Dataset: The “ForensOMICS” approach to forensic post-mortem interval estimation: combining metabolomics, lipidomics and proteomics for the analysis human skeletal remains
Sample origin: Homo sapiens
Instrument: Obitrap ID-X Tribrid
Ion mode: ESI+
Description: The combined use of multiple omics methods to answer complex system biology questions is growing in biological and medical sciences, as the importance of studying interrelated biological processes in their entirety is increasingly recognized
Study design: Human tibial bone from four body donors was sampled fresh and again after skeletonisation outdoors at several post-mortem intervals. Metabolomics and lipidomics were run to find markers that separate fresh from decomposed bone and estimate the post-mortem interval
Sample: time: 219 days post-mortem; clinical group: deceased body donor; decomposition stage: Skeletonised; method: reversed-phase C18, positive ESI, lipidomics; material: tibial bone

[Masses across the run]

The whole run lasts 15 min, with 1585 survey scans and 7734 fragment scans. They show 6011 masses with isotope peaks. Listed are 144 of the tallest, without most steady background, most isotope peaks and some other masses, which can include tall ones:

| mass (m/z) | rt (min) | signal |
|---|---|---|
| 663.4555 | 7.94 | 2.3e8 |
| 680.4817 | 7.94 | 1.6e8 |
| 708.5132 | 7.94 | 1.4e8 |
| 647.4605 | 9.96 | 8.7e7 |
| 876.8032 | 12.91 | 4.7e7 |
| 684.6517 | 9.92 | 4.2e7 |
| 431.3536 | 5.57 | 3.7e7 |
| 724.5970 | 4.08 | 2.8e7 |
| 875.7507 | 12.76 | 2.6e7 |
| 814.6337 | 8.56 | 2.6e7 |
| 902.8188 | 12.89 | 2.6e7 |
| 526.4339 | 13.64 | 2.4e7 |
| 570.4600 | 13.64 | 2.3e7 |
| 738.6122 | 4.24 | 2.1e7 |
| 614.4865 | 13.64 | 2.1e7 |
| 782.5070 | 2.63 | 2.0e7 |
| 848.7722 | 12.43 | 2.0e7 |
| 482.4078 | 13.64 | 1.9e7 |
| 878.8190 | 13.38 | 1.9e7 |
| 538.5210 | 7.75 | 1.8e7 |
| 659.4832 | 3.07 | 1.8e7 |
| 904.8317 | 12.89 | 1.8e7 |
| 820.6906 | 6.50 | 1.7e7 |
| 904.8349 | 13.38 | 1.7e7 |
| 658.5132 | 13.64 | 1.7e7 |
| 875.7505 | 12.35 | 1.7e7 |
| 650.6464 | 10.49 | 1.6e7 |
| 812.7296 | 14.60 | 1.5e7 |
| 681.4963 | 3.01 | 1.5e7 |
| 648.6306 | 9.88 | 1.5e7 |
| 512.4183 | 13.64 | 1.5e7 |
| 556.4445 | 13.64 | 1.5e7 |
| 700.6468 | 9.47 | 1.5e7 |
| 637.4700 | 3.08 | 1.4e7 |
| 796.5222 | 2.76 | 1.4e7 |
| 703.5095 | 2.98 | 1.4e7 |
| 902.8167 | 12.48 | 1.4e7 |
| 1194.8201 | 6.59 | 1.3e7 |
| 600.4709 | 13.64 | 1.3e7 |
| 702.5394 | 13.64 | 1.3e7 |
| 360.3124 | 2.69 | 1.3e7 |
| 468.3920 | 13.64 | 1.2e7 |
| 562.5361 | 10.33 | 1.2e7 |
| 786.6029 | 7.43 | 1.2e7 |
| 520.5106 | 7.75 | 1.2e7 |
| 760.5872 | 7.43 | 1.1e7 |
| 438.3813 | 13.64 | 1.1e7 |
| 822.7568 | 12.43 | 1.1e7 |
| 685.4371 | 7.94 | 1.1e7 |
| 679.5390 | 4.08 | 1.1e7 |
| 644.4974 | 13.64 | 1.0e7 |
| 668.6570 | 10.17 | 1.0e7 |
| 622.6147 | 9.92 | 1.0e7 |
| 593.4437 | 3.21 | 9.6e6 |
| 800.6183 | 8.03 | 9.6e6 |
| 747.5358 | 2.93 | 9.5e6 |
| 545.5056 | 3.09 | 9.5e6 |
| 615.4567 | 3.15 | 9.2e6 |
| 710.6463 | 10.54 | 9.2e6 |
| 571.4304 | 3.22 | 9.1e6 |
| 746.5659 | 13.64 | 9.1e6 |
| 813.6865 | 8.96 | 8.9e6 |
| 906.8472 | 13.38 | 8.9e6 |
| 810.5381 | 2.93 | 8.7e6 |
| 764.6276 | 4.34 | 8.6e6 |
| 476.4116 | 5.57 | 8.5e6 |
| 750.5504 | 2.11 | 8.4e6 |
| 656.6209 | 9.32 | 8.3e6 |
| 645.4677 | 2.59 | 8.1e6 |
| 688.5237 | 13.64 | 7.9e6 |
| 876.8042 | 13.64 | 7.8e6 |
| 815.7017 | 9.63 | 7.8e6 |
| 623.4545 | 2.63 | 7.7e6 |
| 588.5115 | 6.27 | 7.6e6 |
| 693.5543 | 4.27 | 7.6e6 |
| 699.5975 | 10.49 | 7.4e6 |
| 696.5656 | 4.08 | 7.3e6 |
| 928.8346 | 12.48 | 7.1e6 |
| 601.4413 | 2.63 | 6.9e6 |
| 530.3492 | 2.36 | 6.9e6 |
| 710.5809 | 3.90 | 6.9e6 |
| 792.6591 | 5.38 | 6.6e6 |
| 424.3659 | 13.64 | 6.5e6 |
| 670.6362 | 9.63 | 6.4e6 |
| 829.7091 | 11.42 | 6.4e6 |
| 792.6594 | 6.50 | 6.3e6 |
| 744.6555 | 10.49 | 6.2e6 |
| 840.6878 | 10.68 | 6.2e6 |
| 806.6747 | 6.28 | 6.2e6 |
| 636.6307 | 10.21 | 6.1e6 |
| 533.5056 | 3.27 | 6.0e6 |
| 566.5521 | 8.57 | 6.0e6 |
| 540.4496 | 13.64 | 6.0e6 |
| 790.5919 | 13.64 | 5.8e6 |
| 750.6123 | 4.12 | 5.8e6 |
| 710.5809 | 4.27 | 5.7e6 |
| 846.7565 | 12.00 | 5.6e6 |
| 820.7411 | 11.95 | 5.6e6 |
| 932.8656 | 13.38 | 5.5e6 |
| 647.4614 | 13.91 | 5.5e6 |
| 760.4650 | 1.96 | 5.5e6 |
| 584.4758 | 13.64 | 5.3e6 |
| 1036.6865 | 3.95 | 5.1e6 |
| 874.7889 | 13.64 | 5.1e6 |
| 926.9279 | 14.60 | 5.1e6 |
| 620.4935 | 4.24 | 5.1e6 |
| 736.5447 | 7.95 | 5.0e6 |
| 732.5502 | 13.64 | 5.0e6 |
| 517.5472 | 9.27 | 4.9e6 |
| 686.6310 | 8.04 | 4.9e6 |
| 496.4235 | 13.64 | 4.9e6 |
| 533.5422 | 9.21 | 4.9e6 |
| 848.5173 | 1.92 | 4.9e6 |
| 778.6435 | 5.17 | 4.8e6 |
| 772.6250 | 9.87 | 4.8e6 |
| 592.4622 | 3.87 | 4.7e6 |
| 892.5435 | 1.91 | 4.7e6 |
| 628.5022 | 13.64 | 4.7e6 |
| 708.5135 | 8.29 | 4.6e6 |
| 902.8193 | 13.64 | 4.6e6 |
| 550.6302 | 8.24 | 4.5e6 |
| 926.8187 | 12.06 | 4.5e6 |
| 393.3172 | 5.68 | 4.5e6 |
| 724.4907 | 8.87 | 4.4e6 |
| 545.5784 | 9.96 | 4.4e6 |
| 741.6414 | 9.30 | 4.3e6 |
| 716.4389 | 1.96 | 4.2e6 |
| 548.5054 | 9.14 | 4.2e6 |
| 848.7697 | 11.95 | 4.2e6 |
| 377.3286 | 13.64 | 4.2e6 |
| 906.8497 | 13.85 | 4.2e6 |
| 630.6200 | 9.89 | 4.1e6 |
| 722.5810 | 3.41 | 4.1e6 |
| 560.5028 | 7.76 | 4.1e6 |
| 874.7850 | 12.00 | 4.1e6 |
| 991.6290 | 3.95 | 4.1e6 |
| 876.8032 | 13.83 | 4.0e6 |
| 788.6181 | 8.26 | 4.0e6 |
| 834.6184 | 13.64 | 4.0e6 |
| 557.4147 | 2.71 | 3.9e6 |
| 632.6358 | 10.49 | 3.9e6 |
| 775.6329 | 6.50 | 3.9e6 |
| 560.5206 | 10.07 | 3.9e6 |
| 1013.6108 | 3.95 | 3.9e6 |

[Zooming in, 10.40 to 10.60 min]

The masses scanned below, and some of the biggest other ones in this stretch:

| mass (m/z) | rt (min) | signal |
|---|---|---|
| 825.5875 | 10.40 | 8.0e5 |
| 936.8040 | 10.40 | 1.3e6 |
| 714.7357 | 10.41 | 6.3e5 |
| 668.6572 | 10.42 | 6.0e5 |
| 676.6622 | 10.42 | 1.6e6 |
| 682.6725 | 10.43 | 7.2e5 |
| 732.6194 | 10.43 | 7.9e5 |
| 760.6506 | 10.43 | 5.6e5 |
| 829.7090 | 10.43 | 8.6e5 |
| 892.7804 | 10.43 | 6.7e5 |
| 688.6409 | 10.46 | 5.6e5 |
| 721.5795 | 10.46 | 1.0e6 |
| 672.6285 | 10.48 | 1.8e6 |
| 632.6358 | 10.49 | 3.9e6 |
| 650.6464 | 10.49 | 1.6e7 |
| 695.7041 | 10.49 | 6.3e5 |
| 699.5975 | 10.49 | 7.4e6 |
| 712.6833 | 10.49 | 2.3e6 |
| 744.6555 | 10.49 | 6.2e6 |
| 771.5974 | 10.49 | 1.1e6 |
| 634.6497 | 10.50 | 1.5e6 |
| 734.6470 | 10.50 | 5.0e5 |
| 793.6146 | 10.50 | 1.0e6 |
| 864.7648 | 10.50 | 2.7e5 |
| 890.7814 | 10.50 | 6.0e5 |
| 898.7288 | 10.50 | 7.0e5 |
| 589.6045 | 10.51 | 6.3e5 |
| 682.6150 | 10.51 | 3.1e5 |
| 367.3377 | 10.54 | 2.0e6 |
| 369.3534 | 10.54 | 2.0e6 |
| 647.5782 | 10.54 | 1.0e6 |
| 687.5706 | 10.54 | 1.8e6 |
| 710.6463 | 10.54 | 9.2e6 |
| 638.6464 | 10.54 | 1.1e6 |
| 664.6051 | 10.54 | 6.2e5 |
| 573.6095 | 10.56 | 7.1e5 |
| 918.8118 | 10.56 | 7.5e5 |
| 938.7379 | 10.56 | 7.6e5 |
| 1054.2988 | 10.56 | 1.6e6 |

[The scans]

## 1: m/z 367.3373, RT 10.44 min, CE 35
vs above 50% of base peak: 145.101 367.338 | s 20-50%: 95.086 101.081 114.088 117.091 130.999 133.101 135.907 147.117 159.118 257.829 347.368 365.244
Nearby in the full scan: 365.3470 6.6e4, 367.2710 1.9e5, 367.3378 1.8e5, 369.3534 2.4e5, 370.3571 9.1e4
Composition C27H43+; not identified further. A better scan would help confirm this. The spectrum may be mixed.

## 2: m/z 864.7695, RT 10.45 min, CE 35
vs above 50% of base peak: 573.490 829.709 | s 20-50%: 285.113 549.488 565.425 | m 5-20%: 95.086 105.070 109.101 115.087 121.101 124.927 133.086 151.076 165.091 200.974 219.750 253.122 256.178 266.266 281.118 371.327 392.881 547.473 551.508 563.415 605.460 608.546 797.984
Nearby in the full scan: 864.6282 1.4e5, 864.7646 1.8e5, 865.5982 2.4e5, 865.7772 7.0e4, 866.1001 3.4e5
Composition C53H102NO7+; not identified further. A better scan would help confirm this.

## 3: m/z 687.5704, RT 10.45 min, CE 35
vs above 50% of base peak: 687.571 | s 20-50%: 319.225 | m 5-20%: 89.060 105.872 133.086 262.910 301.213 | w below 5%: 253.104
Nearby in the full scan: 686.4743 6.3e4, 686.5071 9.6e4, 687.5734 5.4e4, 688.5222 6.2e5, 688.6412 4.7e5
Ion formula probably C45H76NaO3+. Confidence 0.53. The spectrum may be mixed.
Annotated peaks: 319.225: C18H32NaO3+ | 687.571: precursor

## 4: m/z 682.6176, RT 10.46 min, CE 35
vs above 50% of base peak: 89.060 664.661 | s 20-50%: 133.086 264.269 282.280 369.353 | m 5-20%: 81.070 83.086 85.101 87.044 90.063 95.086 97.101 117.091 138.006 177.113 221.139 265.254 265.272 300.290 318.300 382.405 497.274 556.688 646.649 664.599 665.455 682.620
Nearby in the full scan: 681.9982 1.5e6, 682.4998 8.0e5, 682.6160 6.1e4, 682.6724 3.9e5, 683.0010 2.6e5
Ion formula probably C45H80NO3+. Confidence 0.90. Likely class: Steroids and steroid derivatives. A better scan would help confirm this. The spectrum may be mixed.
Annotated peaks: 81.070: C6H9+ | 83.086: C6H11+ | 85.101: C6H13+ | 87.044: C4H7O2+ | 95.086: C7H11+ | 97.101: C7H13+ | 117.091: C6H13O2+ | 264.269: C18H34N+ | 265.254: C18H33O+ | 282.280: C18H36NO+ | 300.290: C18H38NO2+ | 318.300: C18H40NO3+ | 369.353: C27H45+ | 382.405: C25H52NO+ | 682.620: precursor

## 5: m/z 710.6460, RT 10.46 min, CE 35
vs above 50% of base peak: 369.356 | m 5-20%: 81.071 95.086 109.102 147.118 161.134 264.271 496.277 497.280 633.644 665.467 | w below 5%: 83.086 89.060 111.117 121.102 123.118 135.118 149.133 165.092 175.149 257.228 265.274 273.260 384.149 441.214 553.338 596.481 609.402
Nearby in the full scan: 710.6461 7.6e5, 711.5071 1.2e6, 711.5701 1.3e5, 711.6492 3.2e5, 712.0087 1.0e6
Ion formula probably C47H84NO3+. A better scan would help confirm this. Much of the strong signal is not assigned to this ion.

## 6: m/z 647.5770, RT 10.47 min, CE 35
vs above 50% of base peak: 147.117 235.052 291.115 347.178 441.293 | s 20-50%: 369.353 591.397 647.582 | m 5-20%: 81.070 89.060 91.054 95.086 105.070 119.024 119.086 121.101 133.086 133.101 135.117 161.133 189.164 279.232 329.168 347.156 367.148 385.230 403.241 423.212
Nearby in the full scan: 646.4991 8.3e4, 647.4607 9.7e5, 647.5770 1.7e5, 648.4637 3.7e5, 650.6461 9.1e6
Ion formula probably C45H75O2+. A better scan would help confirm this. The spectrum may be mixed.

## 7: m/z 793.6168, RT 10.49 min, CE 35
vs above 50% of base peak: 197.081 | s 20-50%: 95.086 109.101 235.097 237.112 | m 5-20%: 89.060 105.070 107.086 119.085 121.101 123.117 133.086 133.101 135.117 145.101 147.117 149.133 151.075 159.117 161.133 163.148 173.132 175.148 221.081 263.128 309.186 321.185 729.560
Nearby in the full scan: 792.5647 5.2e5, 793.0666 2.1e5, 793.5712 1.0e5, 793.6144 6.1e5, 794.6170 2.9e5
Fragments with one fitting formula: 173.132 C13H17+, 163.148 C12H19+, 161.133 C12H17+, 159.117 C12H15+, 149.133 C11H17+, 147.117 C11H15+, 145.101 C11H13+, 135.117 C10H15+, 123.117 C9H15+, 121.101 C9H13+, 119.085 C9H11+, 109.101 C8H13+, 107.086 C8H11+, 105.070 C8H9+, 95.086 C7H11+, 89.060 C4H9O2+.

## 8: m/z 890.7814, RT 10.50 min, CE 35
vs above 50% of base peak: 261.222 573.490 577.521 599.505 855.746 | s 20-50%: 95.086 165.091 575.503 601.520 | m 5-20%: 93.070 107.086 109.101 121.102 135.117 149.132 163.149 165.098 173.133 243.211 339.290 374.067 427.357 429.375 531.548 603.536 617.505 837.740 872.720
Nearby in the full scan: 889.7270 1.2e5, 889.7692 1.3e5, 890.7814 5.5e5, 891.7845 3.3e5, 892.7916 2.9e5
Likely formula C55H100O7 ([M+NH4]+, ion C55H104NO7+). Confidence 0.93. Likely class: Glycerolipids.
Annotated peaks: 93.070: C7H9+ | 95.086: C7H11+ | 107.086: C8H11+ | 109.101: C8H13+ | 121.102: C9H13+ | 135.117: C10H15+ | 149.132: C11H17+ | 163.149: C12H19+ | 165.091: C10H13O2+ | 173.133: C13H17+ | 243.211: C18H27+ | 261.222: C18H29O+ | 339.290: C21H39O3+ | 427.357: C29H47O2+ | 573.490: C37H65O4+ | 575.503: C37H67O4+ | 577.521: C37H69O4+ | 601.520: C39H69O4+ | 603.536: C39H71O4+ | 855.746: C55H99O6+

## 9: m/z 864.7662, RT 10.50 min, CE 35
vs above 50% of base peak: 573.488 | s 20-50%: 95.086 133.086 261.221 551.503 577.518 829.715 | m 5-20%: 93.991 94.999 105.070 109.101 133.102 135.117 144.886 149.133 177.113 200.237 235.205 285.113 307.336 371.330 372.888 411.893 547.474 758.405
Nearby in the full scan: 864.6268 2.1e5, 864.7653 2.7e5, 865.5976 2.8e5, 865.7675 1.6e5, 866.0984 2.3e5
Composition C53H102NO7+; not identified further. A better scan would help confirm this. Confidence 0.92. The spectrum may be mixed.
Annotated peaks: 95.086: C7H11+ | 105.070: C8H9+ | 109.101: C8H13+ | 135.117: C10H15+ | 149.133: C11H17+ | 200.237: C13H30N+ | 235.205: C16H27O+ | 261.221: C18H29O+ | 307.336: C22H43+ | 371.330: C26H43O+ | 547.474: C35H63O4+ | 551.503: C35H67O4+ | 577.518: C37H69O4+

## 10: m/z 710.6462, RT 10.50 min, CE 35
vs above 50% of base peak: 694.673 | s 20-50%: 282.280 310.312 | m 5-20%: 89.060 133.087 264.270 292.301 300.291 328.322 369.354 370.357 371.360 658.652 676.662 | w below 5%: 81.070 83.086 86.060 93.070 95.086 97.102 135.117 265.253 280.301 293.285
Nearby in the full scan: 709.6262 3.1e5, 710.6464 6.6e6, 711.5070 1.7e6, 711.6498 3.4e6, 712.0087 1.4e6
Ion formula probably C47H84NO3+. A better scan would help confirm this. Much of the strong signal is not assigned to this ion.

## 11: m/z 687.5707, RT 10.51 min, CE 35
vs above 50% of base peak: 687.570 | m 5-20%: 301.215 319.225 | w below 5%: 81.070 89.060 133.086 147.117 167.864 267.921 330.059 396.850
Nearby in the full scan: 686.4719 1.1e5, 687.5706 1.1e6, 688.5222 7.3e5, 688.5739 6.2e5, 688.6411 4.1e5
Likely formula C45H76O3 ([M+Na]+, ion C45H76NaO3+). Confidence 0.72. Likely class: Steroids and steroid derivatives.
Annotated peaks: 81.070: C6H9+ | 147.117: C11H15+ | 301.215: C18H30NaO2+ | 319.225: C18H32NaO3+ | 687.570: precursor

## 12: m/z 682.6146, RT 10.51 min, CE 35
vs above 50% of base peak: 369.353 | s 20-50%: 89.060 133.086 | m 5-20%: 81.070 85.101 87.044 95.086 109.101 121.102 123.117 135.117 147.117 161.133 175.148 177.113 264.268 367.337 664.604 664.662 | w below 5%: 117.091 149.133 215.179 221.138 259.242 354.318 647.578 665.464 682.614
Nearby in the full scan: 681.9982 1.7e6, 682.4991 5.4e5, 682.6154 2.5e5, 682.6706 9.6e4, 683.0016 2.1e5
Likely the lipid CE 18:2;O (C45H76O3, [M+NH4]+). Confidence 0.85. The spectrum may be mixed.
Annotated peaks: 81.070: C6H9+ | 85.101: C6H13+ | 87.044: C4H7O2+ | 95.086: C7H11+ | 109.101: C8H13+ | 117.091: C6H13O2+ | 121.102: C9H13+ | 123.117: C9H15+ | 135.117: C10H15+ | 147.117: C11H15+ | 149.133: C11H17+ | 161.133: C12H17+ | 175.148: C13H19+ | 215.179: C16H23+ | 259.242: C19H31+ | 264.268: C18H34N+ | 367.337: C27H43+ | 369.353: C27H45+ | 647.578: C45H75O2+ | 664.604: C45H78NO2+ | 682.614: precursor

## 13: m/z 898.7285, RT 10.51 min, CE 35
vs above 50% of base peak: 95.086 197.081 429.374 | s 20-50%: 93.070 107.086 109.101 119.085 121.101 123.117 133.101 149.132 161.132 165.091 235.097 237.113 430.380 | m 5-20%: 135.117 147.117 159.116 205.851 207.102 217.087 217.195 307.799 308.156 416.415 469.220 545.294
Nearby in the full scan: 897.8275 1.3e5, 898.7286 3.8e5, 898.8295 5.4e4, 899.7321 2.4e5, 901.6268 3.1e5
Fragments with one fitting formula: 161.132 C12H17+, 159.116 C12H15+, 149.132 C11H17+, 147.117 C11H15+, 135.117 C10H15+, 123.117 C9H15+, 121.101 C9H13+, 119.085 C9H11+, 109.101 C8H13+, 107.086 C8H11+, 95.086 C7H11+, 93.070 C7H9+.

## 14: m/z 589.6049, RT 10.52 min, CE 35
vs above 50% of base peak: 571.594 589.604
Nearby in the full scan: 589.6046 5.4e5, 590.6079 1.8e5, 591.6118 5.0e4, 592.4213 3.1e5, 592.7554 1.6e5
Ion formula probably C39H77N2O+. Confidence 0.63.
Possible structures for C39H76N2O [M+H]+ (probability): N-[3-[[(Z)-octadec-9-enyl]amino]propyl]octadec-9-enamide, CCCCCCCCC=CCCCCCCCCNCCCNC(=O)CCCCCCCC=CCCCCCCCC, p=12% | other, p=88%
Annotated peaks: 571.594: C39H75N2+ | 589.604: precursor

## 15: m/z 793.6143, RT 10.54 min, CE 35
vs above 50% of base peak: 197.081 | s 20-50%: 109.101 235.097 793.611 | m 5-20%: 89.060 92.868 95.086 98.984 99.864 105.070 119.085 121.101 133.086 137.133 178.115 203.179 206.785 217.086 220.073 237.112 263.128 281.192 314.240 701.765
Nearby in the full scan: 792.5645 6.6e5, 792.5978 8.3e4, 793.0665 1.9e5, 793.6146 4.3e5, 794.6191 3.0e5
Fragments with one fitting formula: 137.133 C10H17+, 121.101 C9H13+, 119.085 C9H11+, 109.101 C8H13+, 105.070 C8H9+, 95.086 C7H11+, 89.060 C4H9O2+.

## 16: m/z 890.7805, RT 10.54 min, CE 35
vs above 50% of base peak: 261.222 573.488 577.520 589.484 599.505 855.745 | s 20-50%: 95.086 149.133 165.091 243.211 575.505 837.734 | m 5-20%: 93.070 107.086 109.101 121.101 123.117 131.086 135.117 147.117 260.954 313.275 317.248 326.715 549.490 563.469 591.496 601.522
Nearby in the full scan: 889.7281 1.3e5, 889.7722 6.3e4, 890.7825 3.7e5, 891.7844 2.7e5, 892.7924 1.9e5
Likely formula C55H100O7 ([M+NH4]+, ion C55H104NO7+). Confidence 0.92. Likely class: Glycerolipids.
Annotated peaks: 93.070: C7H9+ | 95.086: C7H11+ | 107.086: C8H11+ | 109.101: C8H13+ | 121.101: C9H13+ | 123.117: C9H15+ | 131.086: C10H11+ | 135.117: C10H15+ | 147.117: C11H15+ | 149.133: C11H17+ | 165.091: C10H13O2+ | 243.211: C18H27+ | 261.222: C18H29O+ | 313.275: C19H37O3+ | 317.248: C21H33O2+ | 549.490: C35H65O4+ | 563.469: C35H63O5+ | 573.488: C37H65O4+ | 575.505: C37H67O4+ | 577.520: C37H69O4+ | 589.484: C37H65O5+ | 601.522: C39H69O4+ | 837.734: C55H97O5+ | 855.745: C55H99O6+

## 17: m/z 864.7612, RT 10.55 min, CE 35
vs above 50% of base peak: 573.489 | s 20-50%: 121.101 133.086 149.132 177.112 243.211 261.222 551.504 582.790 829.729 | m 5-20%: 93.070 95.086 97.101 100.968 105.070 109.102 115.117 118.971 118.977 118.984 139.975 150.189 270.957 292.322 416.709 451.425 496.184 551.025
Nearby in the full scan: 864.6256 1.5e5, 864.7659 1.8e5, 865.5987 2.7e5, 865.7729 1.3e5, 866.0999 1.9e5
Ion formula probably C53H100NO7+.

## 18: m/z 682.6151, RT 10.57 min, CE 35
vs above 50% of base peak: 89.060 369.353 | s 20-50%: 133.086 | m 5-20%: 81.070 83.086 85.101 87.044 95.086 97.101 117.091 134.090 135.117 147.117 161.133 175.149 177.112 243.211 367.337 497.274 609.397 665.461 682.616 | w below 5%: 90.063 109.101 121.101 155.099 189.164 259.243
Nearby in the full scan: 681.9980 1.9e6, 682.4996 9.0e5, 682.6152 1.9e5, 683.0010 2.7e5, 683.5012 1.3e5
Likely the lipid CE 18:2;O (C45H76O3, [M+NH4]+). Confidence 0.85. The spectrum may be mixed.
Annotated peaks: 81.070: C6H9+ | 83.086: C6H11+ | 85.101: C6H13+ | 87.044: C4H7O2+ | 95.086: C7H11+ | 97.101: C7H13+ | 109.101: C8H13+ | 117.091: C6H13O2+ | 121.101: C9H13+ | 135.117: C10H15+ | 147.117: C11H15+ | 161.133: C12H17+ | 175.149: C13H19+ | 189.164: C14H21+ | 243.211: C18H27+ | 259.243: C19H31+ | 367.337: C27H43+ | 369.353: C27H45+ | 682.616: precursor

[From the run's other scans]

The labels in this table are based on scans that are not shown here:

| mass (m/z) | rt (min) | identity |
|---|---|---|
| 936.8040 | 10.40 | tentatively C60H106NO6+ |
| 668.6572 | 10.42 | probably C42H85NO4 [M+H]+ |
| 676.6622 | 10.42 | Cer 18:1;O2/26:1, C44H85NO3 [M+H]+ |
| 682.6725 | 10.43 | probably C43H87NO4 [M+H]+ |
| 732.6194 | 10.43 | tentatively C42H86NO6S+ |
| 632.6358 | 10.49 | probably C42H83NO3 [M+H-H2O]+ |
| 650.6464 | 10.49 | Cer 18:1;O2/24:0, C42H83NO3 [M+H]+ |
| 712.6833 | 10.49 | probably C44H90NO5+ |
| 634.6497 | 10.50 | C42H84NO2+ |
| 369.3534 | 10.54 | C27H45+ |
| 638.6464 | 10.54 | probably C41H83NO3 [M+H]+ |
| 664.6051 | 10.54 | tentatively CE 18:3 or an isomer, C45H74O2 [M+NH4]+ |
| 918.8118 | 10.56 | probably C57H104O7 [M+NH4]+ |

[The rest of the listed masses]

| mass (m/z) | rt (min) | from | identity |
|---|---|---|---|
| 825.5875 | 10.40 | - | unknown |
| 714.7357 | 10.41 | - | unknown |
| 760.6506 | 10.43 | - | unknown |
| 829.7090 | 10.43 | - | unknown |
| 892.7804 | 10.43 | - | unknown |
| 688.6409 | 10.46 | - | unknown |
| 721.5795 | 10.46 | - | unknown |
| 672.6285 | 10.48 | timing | probably [M+Na]+ of the molecule that gives 650.6464 (Cer 18:1;O2/24:0) |
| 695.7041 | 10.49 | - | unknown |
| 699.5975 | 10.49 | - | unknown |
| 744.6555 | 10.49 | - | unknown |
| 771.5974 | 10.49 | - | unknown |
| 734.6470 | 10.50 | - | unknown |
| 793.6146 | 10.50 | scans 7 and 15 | unknown |
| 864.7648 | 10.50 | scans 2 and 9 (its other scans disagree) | probably C53H102NO7+ |
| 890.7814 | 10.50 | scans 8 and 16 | probably C55H100O7 [M+NH4]+ |
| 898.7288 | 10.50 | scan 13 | unknown |
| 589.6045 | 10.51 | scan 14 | tentatively C39H77N2O+ |
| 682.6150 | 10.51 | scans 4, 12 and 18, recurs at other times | likely CE 18:2;O, C45H76O3 [M+NH4]+ (the spectrum may be mixed) (perhaps background, or a peak's tail) |
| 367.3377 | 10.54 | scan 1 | probably C27H43+ (the spectrum may be mixed) |
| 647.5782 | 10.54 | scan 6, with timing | probably [M+H]+ of the molecule that gives 664.6051 (tentatively CE 18:3 or an isomer) |
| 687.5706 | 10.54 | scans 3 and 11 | probably C45H76O3 [M+Na]+ |
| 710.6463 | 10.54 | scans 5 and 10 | tentatively C47H84NO3+ (the spectrum may be mixed) |
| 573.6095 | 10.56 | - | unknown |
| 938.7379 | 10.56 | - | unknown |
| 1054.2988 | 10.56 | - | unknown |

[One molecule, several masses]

- At 10.49 min, 2 masses probably come from one molecule, Cer 18:1;O2/24:0 (C42H83NO3): 650.6464 [M+H]+ and 672.6285 [M+Na]+.
- At 10.54 min, 2 masses probably come from one molecule, tentatively CE 18:3 or an isomer (C45H74O2): 664.6051 [M+NH4]+ and 647.5782 [M+H]+.